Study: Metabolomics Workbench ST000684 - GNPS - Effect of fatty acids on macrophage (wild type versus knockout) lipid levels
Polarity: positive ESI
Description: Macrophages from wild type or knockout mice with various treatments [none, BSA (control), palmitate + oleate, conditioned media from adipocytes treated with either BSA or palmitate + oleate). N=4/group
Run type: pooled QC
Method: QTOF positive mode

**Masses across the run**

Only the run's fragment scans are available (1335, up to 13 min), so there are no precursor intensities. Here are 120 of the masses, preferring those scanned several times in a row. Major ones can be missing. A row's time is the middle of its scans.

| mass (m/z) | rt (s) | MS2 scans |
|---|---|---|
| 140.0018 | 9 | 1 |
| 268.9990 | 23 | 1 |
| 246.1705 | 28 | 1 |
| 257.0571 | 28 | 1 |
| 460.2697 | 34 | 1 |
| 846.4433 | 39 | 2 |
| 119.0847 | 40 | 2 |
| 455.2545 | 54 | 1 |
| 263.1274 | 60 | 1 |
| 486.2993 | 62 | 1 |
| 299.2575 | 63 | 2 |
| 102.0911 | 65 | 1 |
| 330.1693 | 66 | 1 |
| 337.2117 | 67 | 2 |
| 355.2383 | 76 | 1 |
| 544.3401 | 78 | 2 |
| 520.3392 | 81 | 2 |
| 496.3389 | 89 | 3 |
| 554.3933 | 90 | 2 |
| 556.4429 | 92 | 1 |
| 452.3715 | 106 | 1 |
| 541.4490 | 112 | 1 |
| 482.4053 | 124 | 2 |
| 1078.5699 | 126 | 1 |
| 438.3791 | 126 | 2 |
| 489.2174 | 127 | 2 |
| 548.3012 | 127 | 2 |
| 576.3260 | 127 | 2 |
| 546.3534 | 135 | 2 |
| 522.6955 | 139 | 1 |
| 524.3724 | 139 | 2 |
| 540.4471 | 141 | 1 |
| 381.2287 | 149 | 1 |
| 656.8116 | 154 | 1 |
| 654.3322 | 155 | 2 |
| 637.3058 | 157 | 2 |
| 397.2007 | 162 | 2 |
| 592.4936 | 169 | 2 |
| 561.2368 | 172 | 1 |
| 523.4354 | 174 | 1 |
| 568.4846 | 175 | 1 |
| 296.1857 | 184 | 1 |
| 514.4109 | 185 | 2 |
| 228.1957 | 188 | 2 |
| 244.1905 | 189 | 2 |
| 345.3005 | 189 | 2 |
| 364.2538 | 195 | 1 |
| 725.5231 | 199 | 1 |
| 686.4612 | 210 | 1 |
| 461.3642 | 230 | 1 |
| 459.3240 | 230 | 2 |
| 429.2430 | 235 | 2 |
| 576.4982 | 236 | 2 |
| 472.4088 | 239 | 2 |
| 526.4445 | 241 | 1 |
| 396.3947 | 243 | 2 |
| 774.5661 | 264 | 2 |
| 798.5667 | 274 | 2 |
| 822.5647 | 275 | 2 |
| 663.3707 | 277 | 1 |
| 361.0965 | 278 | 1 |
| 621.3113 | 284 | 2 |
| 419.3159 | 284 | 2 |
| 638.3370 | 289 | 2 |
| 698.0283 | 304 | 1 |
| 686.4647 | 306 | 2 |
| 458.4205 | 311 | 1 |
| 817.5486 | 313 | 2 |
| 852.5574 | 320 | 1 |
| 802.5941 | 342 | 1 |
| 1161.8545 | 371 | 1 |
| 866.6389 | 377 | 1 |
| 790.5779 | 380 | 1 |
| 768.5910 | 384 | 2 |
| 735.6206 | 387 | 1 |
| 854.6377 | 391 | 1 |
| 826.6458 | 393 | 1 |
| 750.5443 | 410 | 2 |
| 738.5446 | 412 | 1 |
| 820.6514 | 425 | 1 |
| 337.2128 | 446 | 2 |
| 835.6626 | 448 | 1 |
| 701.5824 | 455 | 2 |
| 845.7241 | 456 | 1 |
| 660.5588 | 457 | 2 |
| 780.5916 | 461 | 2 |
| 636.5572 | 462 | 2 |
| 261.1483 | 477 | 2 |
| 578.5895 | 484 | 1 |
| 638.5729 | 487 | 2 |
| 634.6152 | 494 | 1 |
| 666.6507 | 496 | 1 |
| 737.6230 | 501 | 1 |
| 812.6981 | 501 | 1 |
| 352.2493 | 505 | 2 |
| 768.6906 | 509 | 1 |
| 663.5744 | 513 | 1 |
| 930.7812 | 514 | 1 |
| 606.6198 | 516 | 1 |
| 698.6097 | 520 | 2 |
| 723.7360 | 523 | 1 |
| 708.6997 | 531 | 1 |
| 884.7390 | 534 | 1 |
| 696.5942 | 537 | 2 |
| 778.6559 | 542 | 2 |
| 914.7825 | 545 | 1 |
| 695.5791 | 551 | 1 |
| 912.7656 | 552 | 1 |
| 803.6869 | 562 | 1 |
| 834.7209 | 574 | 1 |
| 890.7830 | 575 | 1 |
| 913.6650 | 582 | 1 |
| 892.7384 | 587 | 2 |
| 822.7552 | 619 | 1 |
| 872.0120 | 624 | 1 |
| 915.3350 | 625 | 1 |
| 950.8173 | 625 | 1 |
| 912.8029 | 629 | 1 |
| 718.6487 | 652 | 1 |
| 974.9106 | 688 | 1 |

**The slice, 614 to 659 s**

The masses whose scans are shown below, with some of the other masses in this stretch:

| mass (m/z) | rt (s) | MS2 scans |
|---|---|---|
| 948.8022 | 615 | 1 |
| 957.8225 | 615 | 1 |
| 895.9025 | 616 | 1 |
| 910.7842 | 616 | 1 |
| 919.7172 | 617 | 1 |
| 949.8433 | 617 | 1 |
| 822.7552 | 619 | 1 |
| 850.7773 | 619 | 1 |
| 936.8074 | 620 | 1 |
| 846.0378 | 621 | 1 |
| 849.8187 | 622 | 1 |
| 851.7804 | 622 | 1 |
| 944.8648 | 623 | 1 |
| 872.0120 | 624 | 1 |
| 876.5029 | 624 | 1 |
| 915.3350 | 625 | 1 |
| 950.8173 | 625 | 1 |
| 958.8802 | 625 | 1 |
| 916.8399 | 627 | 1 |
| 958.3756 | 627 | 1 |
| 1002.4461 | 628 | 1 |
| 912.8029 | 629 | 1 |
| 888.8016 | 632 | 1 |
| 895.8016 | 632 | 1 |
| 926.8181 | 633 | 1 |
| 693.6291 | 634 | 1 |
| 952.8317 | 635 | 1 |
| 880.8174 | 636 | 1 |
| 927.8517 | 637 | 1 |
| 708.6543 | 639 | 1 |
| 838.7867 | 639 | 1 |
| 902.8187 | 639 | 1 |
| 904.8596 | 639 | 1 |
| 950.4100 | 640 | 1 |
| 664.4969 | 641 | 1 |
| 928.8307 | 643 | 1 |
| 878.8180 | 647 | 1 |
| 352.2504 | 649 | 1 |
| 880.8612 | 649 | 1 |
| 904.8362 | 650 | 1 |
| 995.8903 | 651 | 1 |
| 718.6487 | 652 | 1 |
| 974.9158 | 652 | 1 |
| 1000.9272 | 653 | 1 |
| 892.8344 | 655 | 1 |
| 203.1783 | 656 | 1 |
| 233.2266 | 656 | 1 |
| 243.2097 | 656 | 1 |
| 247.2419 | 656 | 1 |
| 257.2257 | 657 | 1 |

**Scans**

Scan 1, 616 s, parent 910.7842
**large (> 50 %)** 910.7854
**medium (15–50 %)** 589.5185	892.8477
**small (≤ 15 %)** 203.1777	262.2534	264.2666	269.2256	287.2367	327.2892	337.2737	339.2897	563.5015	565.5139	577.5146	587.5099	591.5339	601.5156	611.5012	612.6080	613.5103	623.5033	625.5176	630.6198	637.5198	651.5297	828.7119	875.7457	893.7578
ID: Level 3: TG 55:6 | C58H100O6 | [M+NH4]+. Only the total of carbons and double bonds is known.
Peaks:
910.7854: C58H104NO6+ precursor
893.7578: C58H101O6+ (NH3 lost)
651.5297: C43H71O4+
637.5198: C42H69O4+
630.6198: C42H80NO2+
625.5176: C41H69O4+
623.5033: C41H67O4+
612.6080: C42H78NO+
611.5012: C40H67O4+
591.5339: C38H71O4+
589.5185: C38H69O4+
577.5146: C37H69O4+
563.5015: C36H67O4+
327.2892: C20H39O3+
287.2367: C20H31O+
269.2256: C20H29+
264.2666: C18H34N+
262.2534: C18H32N+
203.1777: C15H23+

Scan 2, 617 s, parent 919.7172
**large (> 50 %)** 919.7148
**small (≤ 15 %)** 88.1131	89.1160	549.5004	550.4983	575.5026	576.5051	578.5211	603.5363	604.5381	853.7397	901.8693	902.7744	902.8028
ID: Ion formula probably C57H100KO6+. This ion alone may not settle the call.

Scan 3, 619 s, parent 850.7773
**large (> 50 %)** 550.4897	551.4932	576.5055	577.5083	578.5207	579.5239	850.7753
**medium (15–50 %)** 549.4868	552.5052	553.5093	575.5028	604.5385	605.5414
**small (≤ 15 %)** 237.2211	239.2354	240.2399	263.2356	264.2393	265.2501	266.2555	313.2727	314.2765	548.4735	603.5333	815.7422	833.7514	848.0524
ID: The ion is C53H102NO6+. What was isolated is the M+2 isotope of that ion.

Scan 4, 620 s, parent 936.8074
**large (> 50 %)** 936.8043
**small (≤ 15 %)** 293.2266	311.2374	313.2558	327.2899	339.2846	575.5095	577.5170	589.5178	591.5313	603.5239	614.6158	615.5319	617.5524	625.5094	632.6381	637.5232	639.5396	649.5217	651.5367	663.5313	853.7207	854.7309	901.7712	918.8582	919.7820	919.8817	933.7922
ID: The ion is C60H106NO6+. Class: Glycerolipids.
Peaks:
936.8043: C60H106NO6+ precursor
854.7309: C55H98O6+•
663.5313: C44H71O4+
651.5367: C43H71O4+
649.5217: C43H69O4+
637.5232: C38H71NO6+•
615.5319: C40H71O4+
591.5313: C38H71O4+
589.5178: C38H69O4+
577.5170: C37H69O4+
327.2899: C20H39O3+
311.2374: C22H31O+
293.2266: C22H29+

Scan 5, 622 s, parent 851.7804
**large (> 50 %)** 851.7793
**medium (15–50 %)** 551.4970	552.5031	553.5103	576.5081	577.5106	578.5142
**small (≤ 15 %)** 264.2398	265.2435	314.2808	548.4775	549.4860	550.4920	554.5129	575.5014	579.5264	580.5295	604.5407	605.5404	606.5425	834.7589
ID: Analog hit: TG 50:1 | [M+NH4]+ | delta +0.9952 | +N -CH. Ion C52H103N2O6+, neutral C52H99NO6. Treat the relationship as a lead only.
Peaks:
851.7793: C52H103N2O6+ precursor
580.5295: C36H70NO4+
578.5142: C36H68NO4+

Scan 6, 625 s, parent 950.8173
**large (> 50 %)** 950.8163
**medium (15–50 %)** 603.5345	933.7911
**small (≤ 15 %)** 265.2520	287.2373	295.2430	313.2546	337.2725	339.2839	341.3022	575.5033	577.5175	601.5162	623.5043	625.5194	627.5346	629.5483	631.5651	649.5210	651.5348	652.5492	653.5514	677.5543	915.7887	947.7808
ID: The ion is C61H108NO6+. Class: Glycerolipids.
Peaks:
950.8163: C61H108NO6+ precursor
933.7911: C61H105O6+ (NH3 lost)
677.5543: C41H75NO6+•
653.5514: C43H73O4+
651.5348: C43H71O4+
649.5210: C43H69O4+
631.5651: C41H75O4+
629.5483: C41H73O4+
627.5346: C41H71O4+
625.5194: C41H69O4+
623.5043: C41H67O4+
603.5345: C39H71O4+
601.5162: C39H69O4+
577.5175: C37H69O4+
575.5033: C37H67O4+

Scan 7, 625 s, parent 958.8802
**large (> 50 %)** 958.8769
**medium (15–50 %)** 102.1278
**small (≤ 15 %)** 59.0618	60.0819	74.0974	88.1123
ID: Ion formula probably C61H116NO6+. This scan alone may not settle the call.

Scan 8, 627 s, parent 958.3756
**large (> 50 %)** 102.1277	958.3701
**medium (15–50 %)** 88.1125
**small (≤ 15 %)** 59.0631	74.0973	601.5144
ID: Low-mass fragments fit 102.1277 C6H16N+, 88.1125 C5H14N+.

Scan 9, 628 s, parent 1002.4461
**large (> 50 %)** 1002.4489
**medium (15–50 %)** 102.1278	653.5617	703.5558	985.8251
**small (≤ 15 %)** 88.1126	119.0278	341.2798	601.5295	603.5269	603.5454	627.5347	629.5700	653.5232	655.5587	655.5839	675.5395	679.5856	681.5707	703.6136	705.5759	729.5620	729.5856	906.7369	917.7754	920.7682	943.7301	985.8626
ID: Low-mass fragments fit 102.1278 C6H16N+, 88.1126 C5H14N+.

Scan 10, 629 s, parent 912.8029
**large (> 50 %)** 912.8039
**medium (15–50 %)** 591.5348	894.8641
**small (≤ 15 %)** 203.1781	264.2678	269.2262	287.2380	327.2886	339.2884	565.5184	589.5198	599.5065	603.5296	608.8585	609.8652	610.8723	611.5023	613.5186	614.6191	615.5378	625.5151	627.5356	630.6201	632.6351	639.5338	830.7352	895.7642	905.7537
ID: The ion is C58H106NO6+. Class: Glycerolipids.
Peaks:
912.8039: C58H106NO6+ precursor
830.7352: C56H96NO3+
639.5338: C42H71O4+
632.6351: C42H82NO2+
630.6201: C42H80NO2+
627.5356: C41H71O4+
625.5151: C41H69O4+
614.6191: C42H80NO+
613.5186: C40H69O4+
611.5023: C40H67O4+
591.5348: C38H71O4+
589.5198: C38H69O4+
565.5184: C36H69O4+
287.2380: C20H31O+
269.2262: C20H29+
264.2678: C18H34N+

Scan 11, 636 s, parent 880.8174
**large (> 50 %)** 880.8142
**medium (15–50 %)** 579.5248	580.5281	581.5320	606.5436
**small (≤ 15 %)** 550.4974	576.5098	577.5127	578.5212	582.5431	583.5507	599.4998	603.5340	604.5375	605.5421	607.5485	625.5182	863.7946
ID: Ion formula probably C55H108NO6+. What was isolated is the M+2 isotope of that ion.

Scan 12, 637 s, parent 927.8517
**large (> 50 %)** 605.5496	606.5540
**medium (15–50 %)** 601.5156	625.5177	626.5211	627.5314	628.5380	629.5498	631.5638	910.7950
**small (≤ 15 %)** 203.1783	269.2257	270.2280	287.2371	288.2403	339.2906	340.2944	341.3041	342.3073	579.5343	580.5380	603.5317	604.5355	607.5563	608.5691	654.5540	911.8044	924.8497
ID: Ion formula probably C59H111N2O5+. This ion alone may not settle the call.
Peaks:
631.5638: C41H75O4+
629.5498: C41H73O4+
628.5380: C41H72O4+•
627.5314: C41H71O4+
605.5496: C39H73O4+
603.5317: C39H71O4+
601.5156: C39H69O4+
341.3041: C21H41O3+
287.2371: C20H31O+
269.2257: C20H29+
203.1783: C15H23+

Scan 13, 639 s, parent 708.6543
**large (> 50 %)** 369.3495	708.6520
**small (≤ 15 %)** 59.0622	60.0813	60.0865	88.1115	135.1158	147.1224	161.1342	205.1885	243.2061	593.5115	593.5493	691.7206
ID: Tentative formulas, best first: C44H86NO5+, score 0.21.

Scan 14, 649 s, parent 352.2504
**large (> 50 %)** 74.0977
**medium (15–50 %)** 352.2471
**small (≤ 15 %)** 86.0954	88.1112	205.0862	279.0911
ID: Ion formula probably C20H34NO4+. This scan alone may not settle the call.

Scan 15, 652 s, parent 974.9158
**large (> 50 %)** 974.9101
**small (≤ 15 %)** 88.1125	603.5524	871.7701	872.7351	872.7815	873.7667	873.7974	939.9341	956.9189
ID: Ion formula probably C62H120NO6+. Class: Glycerolipids. This scan alone may not settle the call.
Peaks:
974.9101: C62H120NO6+ precursor
872.7815: C56H104O6+•
603.5524: C36H75O6+

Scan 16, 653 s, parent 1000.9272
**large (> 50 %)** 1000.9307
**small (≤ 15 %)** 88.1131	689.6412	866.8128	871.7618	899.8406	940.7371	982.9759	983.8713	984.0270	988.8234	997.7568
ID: Ion formula probably C64H122NO6+.

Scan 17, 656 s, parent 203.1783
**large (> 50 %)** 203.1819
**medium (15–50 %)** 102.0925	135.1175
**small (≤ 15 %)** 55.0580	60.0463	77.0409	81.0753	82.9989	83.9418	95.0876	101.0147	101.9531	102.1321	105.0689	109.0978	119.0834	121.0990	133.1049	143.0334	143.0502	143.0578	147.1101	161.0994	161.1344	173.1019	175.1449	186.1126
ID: Possibly a dimer of the ion at 102.0925. Low-mass fragments fit 135.1175 C10H15+, 105.0689 C8H9+.

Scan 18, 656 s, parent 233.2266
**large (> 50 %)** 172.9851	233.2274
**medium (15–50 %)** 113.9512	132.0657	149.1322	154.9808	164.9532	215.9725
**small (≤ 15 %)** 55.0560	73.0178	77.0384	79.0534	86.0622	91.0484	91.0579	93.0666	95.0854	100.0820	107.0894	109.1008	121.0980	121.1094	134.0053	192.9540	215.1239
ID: Ion formula probably C17H29+. The call may need more than this one scan. Much of the strong signal is not assigned to this ion.

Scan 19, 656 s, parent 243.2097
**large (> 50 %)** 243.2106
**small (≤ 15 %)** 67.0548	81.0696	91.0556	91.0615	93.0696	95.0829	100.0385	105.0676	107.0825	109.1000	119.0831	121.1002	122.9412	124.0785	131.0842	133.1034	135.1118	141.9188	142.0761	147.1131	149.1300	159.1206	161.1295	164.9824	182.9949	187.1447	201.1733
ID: Ion formula probably C18H27+. The call may need more than this one scan.

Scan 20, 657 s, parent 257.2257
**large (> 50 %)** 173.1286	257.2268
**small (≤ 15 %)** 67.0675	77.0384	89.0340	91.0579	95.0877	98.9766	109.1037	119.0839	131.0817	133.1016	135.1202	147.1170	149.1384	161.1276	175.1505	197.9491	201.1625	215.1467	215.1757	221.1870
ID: Low-mass fragments fit 147.1170 C11H15+, 133.1016 C10H13+, 77.0384 C6H5+.

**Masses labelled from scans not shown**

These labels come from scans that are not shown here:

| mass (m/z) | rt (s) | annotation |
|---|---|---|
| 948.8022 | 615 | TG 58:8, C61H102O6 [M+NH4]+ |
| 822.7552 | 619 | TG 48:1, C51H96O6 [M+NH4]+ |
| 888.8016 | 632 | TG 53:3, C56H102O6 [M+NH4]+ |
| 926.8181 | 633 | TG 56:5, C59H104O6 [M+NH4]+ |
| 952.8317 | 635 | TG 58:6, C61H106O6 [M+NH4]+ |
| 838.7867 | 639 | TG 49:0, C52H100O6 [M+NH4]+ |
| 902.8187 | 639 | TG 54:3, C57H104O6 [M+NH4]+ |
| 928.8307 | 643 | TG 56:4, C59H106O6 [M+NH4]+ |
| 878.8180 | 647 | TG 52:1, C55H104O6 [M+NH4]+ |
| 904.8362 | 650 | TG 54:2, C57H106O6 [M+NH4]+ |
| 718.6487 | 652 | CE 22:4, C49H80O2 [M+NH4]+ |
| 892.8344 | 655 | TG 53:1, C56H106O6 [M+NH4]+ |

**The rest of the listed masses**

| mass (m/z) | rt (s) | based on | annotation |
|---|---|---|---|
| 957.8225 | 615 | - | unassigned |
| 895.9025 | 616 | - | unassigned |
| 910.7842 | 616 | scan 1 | TG 55:6, C58H100O6 [M+NH4]+ |
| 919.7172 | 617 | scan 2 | tentatively C57H100KO6+ |
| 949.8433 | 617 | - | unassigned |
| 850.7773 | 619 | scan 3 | perhaps an isotope peak of C53H102NO6+ |
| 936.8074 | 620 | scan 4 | C60H106NO6+ |
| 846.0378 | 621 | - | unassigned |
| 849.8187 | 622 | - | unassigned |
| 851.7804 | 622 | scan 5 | probably C52H99NO6 [M+NH4]+ |
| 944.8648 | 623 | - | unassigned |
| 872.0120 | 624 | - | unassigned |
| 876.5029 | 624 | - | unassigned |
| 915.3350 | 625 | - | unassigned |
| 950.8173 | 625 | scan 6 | C61H108NO6+ |
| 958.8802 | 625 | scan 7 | tentatively C61H116NO6+ |
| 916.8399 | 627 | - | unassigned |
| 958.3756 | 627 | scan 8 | unassigned |
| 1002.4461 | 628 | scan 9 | unassigned |
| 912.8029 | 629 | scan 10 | C58H106NO6+ |
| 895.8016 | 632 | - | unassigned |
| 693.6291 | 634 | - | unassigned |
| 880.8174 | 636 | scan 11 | perhaps an isotope peak of C55H108NO6+ |
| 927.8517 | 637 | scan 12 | tentatively C59H111N2O5+ |
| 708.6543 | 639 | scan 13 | unassigned |
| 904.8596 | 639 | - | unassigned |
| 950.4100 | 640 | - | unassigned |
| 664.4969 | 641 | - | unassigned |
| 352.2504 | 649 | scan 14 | tentatively C20H34NO4+ |
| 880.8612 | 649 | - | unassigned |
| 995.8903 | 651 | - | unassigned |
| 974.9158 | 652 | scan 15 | tentatively C62H120NO6+ |
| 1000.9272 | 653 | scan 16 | tentatively C64H122NO6+ |
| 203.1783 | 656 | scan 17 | unassigned |
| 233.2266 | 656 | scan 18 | tentatively C17H29+ (the spectrum may be mixed) |
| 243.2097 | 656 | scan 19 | tentatively C18H27+ |
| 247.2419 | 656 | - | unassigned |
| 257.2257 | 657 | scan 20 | unassigned |